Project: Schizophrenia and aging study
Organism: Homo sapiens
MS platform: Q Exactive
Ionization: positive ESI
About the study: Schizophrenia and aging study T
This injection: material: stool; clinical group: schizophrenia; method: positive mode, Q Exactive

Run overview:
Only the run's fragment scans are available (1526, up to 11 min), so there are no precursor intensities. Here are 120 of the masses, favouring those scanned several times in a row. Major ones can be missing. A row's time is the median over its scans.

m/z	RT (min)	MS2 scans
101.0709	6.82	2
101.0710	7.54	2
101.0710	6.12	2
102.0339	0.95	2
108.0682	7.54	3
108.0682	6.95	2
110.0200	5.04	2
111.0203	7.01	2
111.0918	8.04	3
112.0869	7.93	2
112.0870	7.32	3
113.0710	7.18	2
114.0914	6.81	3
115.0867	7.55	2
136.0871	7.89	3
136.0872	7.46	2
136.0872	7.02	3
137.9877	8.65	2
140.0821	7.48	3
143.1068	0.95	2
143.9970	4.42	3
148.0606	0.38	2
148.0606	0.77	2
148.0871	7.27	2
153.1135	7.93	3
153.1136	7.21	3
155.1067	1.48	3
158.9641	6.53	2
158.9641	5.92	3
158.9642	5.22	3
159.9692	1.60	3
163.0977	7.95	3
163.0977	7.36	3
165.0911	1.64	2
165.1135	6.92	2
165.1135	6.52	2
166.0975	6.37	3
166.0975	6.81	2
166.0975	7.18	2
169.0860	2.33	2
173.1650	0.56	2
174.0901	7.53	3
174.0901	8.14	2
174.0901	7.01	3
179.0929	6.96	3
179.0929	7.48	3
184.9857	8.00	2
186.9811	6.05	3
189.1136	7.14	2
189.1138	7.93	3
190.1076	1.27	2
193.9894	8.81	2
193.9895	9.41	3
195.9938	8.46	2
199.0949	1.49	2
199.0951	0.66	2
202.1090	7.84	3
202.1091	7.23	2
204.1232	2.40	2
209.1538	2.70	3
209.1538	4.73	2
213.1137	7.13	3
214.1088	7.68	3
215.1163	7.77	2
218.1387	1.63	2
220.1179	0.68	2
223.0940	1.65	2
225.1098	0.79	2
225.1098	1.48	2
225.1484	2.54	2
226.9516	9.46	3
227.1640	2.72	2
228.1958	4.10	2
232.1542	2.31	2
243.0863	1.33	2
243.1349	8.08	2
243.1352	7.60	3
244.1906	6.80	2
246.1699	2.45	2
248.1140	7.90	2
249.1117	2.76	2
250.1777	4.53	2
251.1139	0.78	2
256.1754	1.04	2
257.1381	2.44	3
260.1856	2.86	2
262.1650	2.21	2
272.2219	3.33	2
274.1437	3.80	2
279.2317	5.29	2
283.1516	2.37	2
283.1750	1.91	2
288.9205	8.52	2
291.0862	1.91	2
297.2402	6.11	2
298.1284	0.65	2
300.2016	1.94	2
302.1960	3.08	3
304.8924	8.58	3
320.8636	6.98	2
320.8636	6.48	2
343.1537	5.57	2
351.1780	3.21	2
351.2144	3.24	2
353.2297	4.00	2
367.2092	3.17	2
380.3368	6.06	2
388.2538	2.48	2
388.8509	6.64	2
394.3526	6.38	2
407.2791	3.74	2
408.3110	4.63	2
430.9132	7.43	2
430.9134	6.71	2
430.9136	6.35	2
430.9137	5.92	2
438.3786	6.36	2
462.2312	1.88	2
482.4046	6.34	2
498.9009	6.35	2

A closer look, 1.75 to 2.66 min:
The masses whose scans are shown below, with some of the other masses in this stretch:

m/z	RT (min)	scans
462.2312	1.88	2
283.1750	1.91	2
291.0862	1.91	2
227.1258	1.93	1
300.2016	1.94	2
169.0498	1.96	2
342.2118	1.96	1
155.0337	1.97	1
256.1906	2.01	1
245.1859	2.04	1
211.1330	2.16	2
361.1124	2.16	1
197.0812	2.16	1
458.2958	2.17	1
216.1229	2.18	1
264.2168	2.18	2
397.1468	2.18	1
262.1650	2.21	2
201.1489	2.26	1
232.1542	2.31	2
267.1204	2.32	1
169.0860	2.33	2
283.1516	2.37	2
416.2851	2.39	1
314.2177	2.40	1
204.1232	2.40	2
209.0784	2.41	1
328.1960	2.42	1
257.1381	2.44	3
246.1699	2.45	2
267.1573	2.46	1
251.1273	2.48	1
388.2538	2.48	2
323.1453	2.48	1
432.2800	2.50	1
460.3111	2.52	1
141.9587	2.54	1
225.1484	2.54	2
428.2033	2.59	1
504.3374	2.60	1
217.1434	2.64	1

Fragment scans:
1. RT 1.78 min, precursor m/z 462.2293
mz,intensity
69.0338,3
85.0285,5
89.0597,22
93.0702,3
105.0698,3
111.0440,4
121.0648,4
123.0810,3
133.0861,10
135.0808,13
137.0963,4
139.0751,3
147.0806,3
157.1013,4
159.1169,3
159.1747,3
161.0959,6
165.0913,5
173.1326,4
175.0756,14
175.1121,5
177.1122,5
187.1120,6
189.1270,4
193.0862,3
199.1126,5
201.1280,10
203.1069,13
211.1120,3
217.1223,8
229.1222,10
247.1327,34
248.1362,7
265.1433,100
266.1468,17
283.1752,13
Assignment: By mass alone: 165.0913 C10H13O2+, 135.0808 C9H11O+, 133.0861 C6H13O3+, 89.0597 C4H9O2+, 85.0285 C4H5O2+.

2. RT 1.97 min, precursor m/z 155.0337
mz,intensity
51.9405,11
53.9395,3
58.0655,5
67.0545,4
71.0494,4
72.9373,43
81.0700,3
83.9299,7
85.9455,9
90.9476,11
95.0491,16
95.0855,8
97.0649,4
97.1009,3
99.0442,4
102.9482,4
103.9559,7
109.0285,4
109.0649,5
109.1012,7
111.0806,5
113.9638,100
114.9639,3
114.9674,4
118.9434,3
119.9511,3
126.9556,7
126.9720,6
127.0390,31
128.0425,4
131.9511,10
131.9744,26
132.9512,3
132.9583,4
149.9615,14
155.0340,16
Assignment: Ion formula C7H7O4+; adduct and structure open. May be an in-source fragment. Some main peaks are unassigned, so the spectrum may be mixed.

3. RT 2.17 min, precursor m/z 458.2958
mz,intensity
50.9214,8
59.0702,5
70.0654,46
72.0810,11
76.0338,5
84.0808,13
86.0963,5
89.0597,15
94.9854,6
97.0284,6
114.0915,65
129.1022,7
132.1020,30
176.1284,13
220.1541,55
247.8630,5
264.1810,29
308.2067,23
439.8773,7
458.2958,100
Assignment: Likely formula C20H43NO10 ([M+H]+, ion C20H44NO10+). (p = 0.81).
Assigned peaks: 70.0654 C4H8N+; 72.0810 C4H10N+; 84.0808 C5H10N+; 86.0963 C5H12N+; 89.0597 C4H9O2+; 97.0284 C5H5O2+; 114.0915 C6H12NO+; 132.1020 C6H14NO2+; 176.1284 C8H18NO3+; 220.1541 C10H22NO4+; 264.1810 C12H26NO5+; 308.2067 C14H30NO6+; 458.2958 C20H44NO10+ (precursor)
Possible structures for C20H43NO10 [M+H]+ (probability): OCCOCCOCCOCCNCCOCCOCCOCCOCCOCCO: 0.34; OCCOCCOCCOCCOCCNCCOCCOCCOCCOCCO: 0.16; other: 0.50

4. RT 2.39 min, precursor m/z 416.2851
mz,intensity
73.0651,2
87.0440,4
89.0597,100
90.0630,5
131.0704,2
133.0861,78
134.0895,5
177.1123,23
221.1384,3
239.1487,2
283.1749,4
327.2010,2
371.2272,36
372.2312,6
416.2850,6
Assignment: Likely formula C18H38O9 ([M+NH4]+, ion C18H42NO9+). (p = 0.84). Likely class: Organooxygen compounds.
Assigned peaks: 87.0440 C4H7O2+; 89.0597 C4H9O2+; 133.0861 C6H13O3+; 177.1123 C8H17O4+; 371.2272 C16H35O9+ loss of C2H7N; 416.2850 C18H42NO9+ (precursor)
Possible structures for C18H38O9 [M+NH4]+ (probability): 3,6,9,12,15,18,21,24-octaoxahexacosan-1-ol, CCOCCOCCOCCOCCOCCOCCOCCOCCO: 0.41; other: 0.59

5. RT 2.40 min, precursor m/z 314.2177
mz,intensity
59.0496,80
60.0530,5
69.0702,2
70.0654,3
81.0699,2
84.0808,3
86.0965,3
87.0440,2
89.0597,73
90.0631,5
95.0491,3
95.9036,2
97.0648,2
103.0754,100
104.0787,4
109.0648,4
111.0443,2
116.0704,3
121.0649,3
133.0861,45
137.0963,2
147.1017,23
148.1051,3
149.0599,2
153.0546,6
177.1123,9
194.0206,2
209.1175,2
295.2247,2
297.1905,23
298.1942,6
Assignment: [M+NH4]+ of C13H28O7, probably hexaethylene glycol monomethyl ether, COCCOCCOCCOCCOCCOCCO. (p = 0.78). Likely class: Organooxygen compounds.
Assigned peaks: 59.0496 C3H7O+; 89.0597 C4H9O2+; 103.0754 C5H11O2+ (piece *CCOCCOC); 133.0861 C6H13O3+; 147.1017 C7H15O3+ (piece *CCOCCOCCOC); 153.0546 C8H9O3+; 297.1905 C13H29O7+ loss of NH3
Possible structures for C13H28O7 [M+NH4]+ (probability): hexaethylene glycol monomethyl ether, COCCOCCOCCOCCOCCOCCO: 0.78; other: 0.22

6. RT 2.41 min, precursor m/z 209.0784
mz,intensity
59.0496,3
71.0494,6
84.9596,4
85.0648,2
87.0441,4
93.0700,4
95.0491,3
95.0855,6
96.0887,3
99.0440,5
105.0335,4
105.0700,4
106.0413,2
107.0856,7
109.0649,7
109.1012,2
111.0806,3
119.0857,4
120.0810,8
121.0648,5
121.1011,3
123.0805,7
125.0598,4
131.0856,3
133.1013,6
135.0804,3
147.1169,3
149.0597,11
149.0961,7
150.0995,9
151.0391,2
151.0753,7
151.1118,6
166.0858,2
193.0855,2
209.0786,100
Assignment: By mass alone: 125.0598 C7H9O2+, 123.0805 C8H11O+, 111.0806 C7H11O+, 109.1012 C8H13+, 109.0649 C7H9O+, 107.0856 C8H11+, 99.0440 C5H7O2+, 95.0855 C7H11+, 95.0491 C6H7O+, 93.0700 C7H9+, 87.0441 C4H7O2+, 85.0648 C5H9O+, 71.0494 C4H7O+, 59.0496 C3H7O+.

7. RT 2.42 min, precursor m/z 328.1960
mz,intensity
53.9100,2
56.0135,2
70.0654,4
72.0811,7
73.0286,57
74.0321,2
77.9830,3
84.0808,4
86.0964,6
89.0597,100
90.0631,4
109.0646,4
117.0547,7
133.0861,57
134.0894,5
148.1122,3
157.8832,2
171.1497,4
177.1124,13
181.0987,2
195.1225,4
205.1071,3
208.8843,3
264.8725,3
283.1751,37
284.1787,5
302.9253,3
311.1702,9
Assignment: [M+NH4]+ of C13H26O8, probably O=COCCOCCOCCOCCOCCOCCO. (p = 0.74). Likely class: Carboxylic acids and derivatives.
Assigned peaks: 73.0286 C3H5O2+; 89.0597 C4H9O2+ (piece *CCOCCO); 109.0646 C7H9O+; 117.0547 C5H9O3+; 133.0861 C6H13O3+ (piece *CCOCCOCCO); 177.1124 C8H17O4+ (piece *CCOCCOCCOCCO); 283.1751 C12H27O7+ loss of CH3NO; 311.1702 C13H27O8+ loss of NH3
Possible structures for C13H26O8 [M+NH4]+ (probability): O=COCCOCCOCCOCCOCCOCCO: 0.74; other: 0.26

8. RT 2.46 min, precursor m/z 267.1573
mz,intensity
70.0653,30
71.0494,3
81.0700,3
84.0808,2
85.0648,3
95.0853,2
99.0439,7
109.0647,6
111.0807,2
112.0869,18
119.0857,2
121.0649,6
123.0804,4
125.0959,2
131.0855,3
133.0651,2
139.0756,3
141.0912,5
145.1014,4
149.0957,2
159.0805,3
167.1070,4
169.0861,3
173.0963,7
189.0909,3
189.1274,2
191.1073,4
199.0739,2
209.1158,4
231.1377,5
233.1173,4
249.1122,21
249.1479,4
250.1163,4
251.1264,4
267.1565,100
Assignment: Neutral losses: H2O to 249.1479. By mass alone: 169.0861 C9H13O3+, 149.0957 C10H13O+, 141.0912 C8H13O2+, 131.0855 C10H11+, 125.0959 C8H13O+, 123.0804 C8H11O+, 121.0649 C8H9O+, 112.0869 C5H10N3+, 111.0807 C7H11O+, 109.0647 C7H9O+, 99.0439 C5H7O2+, 95.0853 C7H11+, 85.0648 C5H9O+, 84.0808 C5H10N+, 81.0700 C6H9+, 71.0494 C4H7O+, 70.0653 C4H8N+.

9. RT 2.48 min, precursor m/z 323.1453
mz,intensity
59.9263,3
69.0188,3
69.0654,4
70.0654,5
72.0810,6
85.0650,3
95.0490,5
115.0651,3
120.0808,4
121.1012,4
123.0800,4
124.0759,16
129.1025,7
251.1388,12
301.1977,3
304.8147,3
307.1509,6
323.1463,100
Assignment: By mass alone: 129.1025 C6H13N2O+, 124.0759 C7H10NO+, 123.0800 C8H11O+, 121.1012 C9H13+, 120.0808 C8H10N+, 95.0490 C6H7O+, 85.0650 C5H9O+, 72.0810 C4H10N+, 70.0654 C4H8N+.

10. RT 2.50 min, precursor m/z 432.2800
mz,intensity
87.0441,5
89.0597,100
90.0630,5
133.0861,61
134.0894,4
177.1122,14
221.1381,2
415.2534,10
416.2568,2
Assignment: [M+NH4]+ of C18H38O10, probably Nonaethylene glycol, OCCOCCOCCOCCOCCOCCOCCOCCOCCO. (p = 0.88). Likely class: Organooxygen compounds.
Assigned peaks: 87.0441 C4H7O2+; 89.0597 C4H9O2+ (piece *CCOCCO); 133.0861 C6H13O3+ (piece *CCOCCOCCO); 177.1122 C8H17O4+ (piece *CCOCCOCCOCCO); 415.2534 C18H39O10+ loss of NH3
Possible structures for C18H38O10 [M+NH4]+ (probability): Nonaethylene glycol, OCCOCCOCCOCCOCCOCCOCCOCCOCCO: 0.88; other: 0.12

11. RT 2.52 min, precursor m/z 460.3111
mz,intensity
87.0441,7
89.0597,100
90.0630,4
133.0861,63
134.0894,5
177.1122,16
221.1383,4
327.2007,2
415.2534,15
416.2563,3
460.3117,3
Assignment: Tentatively PEG-10EO, CCOCCOCCOCCOCCOCCOCCOCCOCCOCCO (C20H42O10, [M+NH4]+). (p = 0.55). Likely class: Organooxygen compounds.
Assigned peaks: 87.0441 C4H7O2+; 89.0597 C4H9O2+; 133.0861 C6H13O3+; 177.1122 C8H17O4+; 415.2534 C18H39O10+ loss of C2H7N; 460.3117 C20H46NO10+ (precursor)
Possible structures for C20H42O10 [M+NH4]+ (probability): PEG-10EO, CCOCCOCCOCCOCCOCCOCCOCCOCCOCCO: 0.55; other: 0.45

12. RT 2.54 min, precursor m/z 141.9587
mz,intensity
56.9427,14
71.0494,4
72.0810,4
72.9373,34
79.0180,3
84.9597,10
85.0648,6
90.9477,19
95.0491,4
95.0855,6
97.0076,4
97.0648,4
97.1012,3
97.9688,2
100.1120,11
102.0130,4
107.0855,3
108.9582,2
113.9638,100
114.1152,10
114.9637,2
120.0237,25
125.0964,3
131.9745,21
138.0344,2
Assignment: Likely inorganic or metal-containing ion. (p = 0.80)

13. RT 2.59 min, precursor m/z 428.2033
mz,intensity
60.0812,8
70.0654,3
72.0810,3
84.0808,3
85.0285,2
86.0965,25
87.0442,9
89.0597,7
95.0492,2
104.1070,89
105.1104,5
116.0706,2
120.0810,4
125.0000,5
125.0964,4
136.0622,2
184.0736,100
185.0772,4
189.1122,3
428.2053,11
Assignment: Probably LPC 9:1;O2, C17H34NO9P, as [M+H]+. (p = 0.76).
Assigned peaks: 60.0812 C3H10N+; 86.0965 C5H12N+; 87.0442 C4H7O2+; 89.0597 C4H9O2+; 104.1070 C5H14NO+; 125.0000 C2H6O4P+; 184.0736 C5H15NO4P+; 428.2053 C17H35NO9P+ (precursor)

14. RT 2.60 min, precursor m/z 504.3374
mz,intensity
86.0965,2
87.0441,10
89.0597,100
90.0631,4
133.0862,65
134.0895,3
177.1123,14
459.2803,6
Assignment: Tentatively CCOCCOCCOCCOCCOCCOCCOCCOCCOCCOCCO (C22H46O11, [M+NH4]+). (p = 0.64). Likely class: Organooxygen compounds.
Assigned peaks: 87.0441 C4H7O2+; 89.0597 C4H9O2+; 133.0862 C6H13O3+; 177.1123 C8H17O4+; 459.2803 C20H43O11+ loss of C2H7N
Possible structures for C22H46O11 [M+NH4]+ (probability): CCOCCOCCOCCOCCOCCOCCOCCOCCOCCOCCO: 0.64; OCCOCCOCCOCCOCCCCOCCOCCOCCOCCOCCO: 0.03; other: 0.33

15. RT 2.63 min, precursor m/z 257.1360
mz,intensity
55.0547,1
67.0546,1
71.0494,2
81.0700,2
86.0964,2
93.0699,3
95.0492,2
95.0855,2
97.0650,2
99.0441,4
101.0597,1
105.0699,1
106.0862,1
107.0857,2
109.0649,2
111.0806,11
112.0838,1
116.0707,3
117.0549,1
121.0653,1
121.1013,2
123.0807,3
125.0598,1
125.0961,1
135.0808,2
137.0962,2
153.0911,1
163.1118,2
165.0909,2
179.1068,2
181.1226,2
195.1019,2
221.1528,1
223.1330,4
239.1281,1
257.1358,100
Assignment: By mass alone: 121.1013 C9H13+, 117.0549 C5H9O3+, 107.0857 C8H11+, 106.0862 C4H12NO2+, 105.0699 C8H9+, 101.0597 C5H9O2+, 95.0855 C7H11+, 93.0699 C7H9+, 86.0964 C5H12N+, 81.0700 C6H9+, 71.0494 C4H7O+, 67.0546 C5H7+, 55.0547 C4H7+.

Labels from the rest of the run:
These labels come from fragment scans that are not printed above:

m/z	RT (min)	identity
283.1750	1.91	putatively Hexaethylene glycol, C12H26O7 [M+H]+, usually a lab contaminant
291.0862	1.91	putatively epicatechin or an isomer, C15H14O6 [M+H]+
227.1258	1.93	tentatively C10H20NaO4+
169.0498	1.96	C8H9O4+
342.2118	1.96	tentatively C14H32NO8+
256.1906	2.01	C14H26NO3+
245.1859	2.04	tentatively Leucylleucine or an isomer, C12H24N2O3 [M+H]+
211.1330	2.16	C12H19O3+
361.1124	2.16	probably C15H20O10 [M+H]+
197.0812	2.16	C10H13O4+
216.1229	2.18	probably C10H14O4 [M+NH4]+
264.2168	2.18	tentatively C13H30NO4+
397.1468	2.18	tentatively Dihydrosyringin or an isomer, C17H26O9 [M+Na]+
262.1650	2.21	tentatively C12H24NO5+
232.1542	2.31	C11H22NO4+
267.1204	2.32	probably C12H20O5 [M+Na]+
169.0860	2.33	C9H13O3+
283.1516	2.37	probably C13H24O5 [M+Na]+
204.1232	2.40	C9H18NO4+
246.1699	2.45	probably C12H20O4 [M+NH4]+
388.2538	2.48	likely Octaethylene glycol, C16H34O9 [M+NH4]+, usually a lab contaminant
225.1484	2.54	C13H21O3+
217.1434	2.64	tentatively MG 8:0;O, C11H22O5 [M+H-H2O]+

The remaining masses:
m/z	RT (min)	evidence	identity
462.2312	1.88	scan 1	no label
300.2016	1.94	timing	probably [M+NH4]+ of the molecule that gives 283.1750 (putatively Hexaethylene glycol), usually a lab contaminant
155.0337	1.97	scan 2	probably C7H7O4+ (the spectrum may be mixed)
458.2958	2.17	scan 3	probably C20H43NO10 [M+H]+
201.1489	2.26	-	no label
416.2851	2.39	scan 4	probably C18H38O9 [M+NH4]+, in a PEG-type series, so probably a contaminant
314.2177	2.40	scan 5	likely hexaethylene glycol monomethyl ether, C13H28O7 [M+NH4]+, usually a lab contaminant
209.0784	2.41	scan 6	no label
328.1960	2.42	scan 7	likely O=COCCOCCOCCOCCOCCOCCO, C13H26O8 [M+NH4]+, usually a lab contaminant
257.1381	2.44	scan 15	no label
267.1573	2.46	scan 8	no label
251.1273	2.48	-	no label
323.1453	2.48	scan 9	no label
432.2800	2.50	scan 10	likely Nonaethylene glycol, C18H38O10 [M+NH4]+, usually a lab contaminant
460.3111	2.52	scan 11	tentatively PEG-10EO, C20H42O10 [M+NH4]+, usually a lab contaminant
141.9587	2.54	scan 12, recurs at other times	probably an inorganic or metal-containing ion (perhaps background, or a peak's tail)
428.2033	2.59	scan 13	likely LPC 9:1;O2, C17H34NO9P [M+H]+
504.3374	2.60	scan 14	tentatively CCOCCOCCOCCOCCOCCOCCOCCOCCOCCOCCO, C22H46O11 [M+NH4]+, usually a lab contaminant

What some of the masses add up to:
- At 1.91 min, 2 masses probably come from one molecule, putatively Hexaethylene glycol (C12H26O7), usually a lab contaminant: 283.1750 [M+H]+ and 300.2016 [M+NH4]+.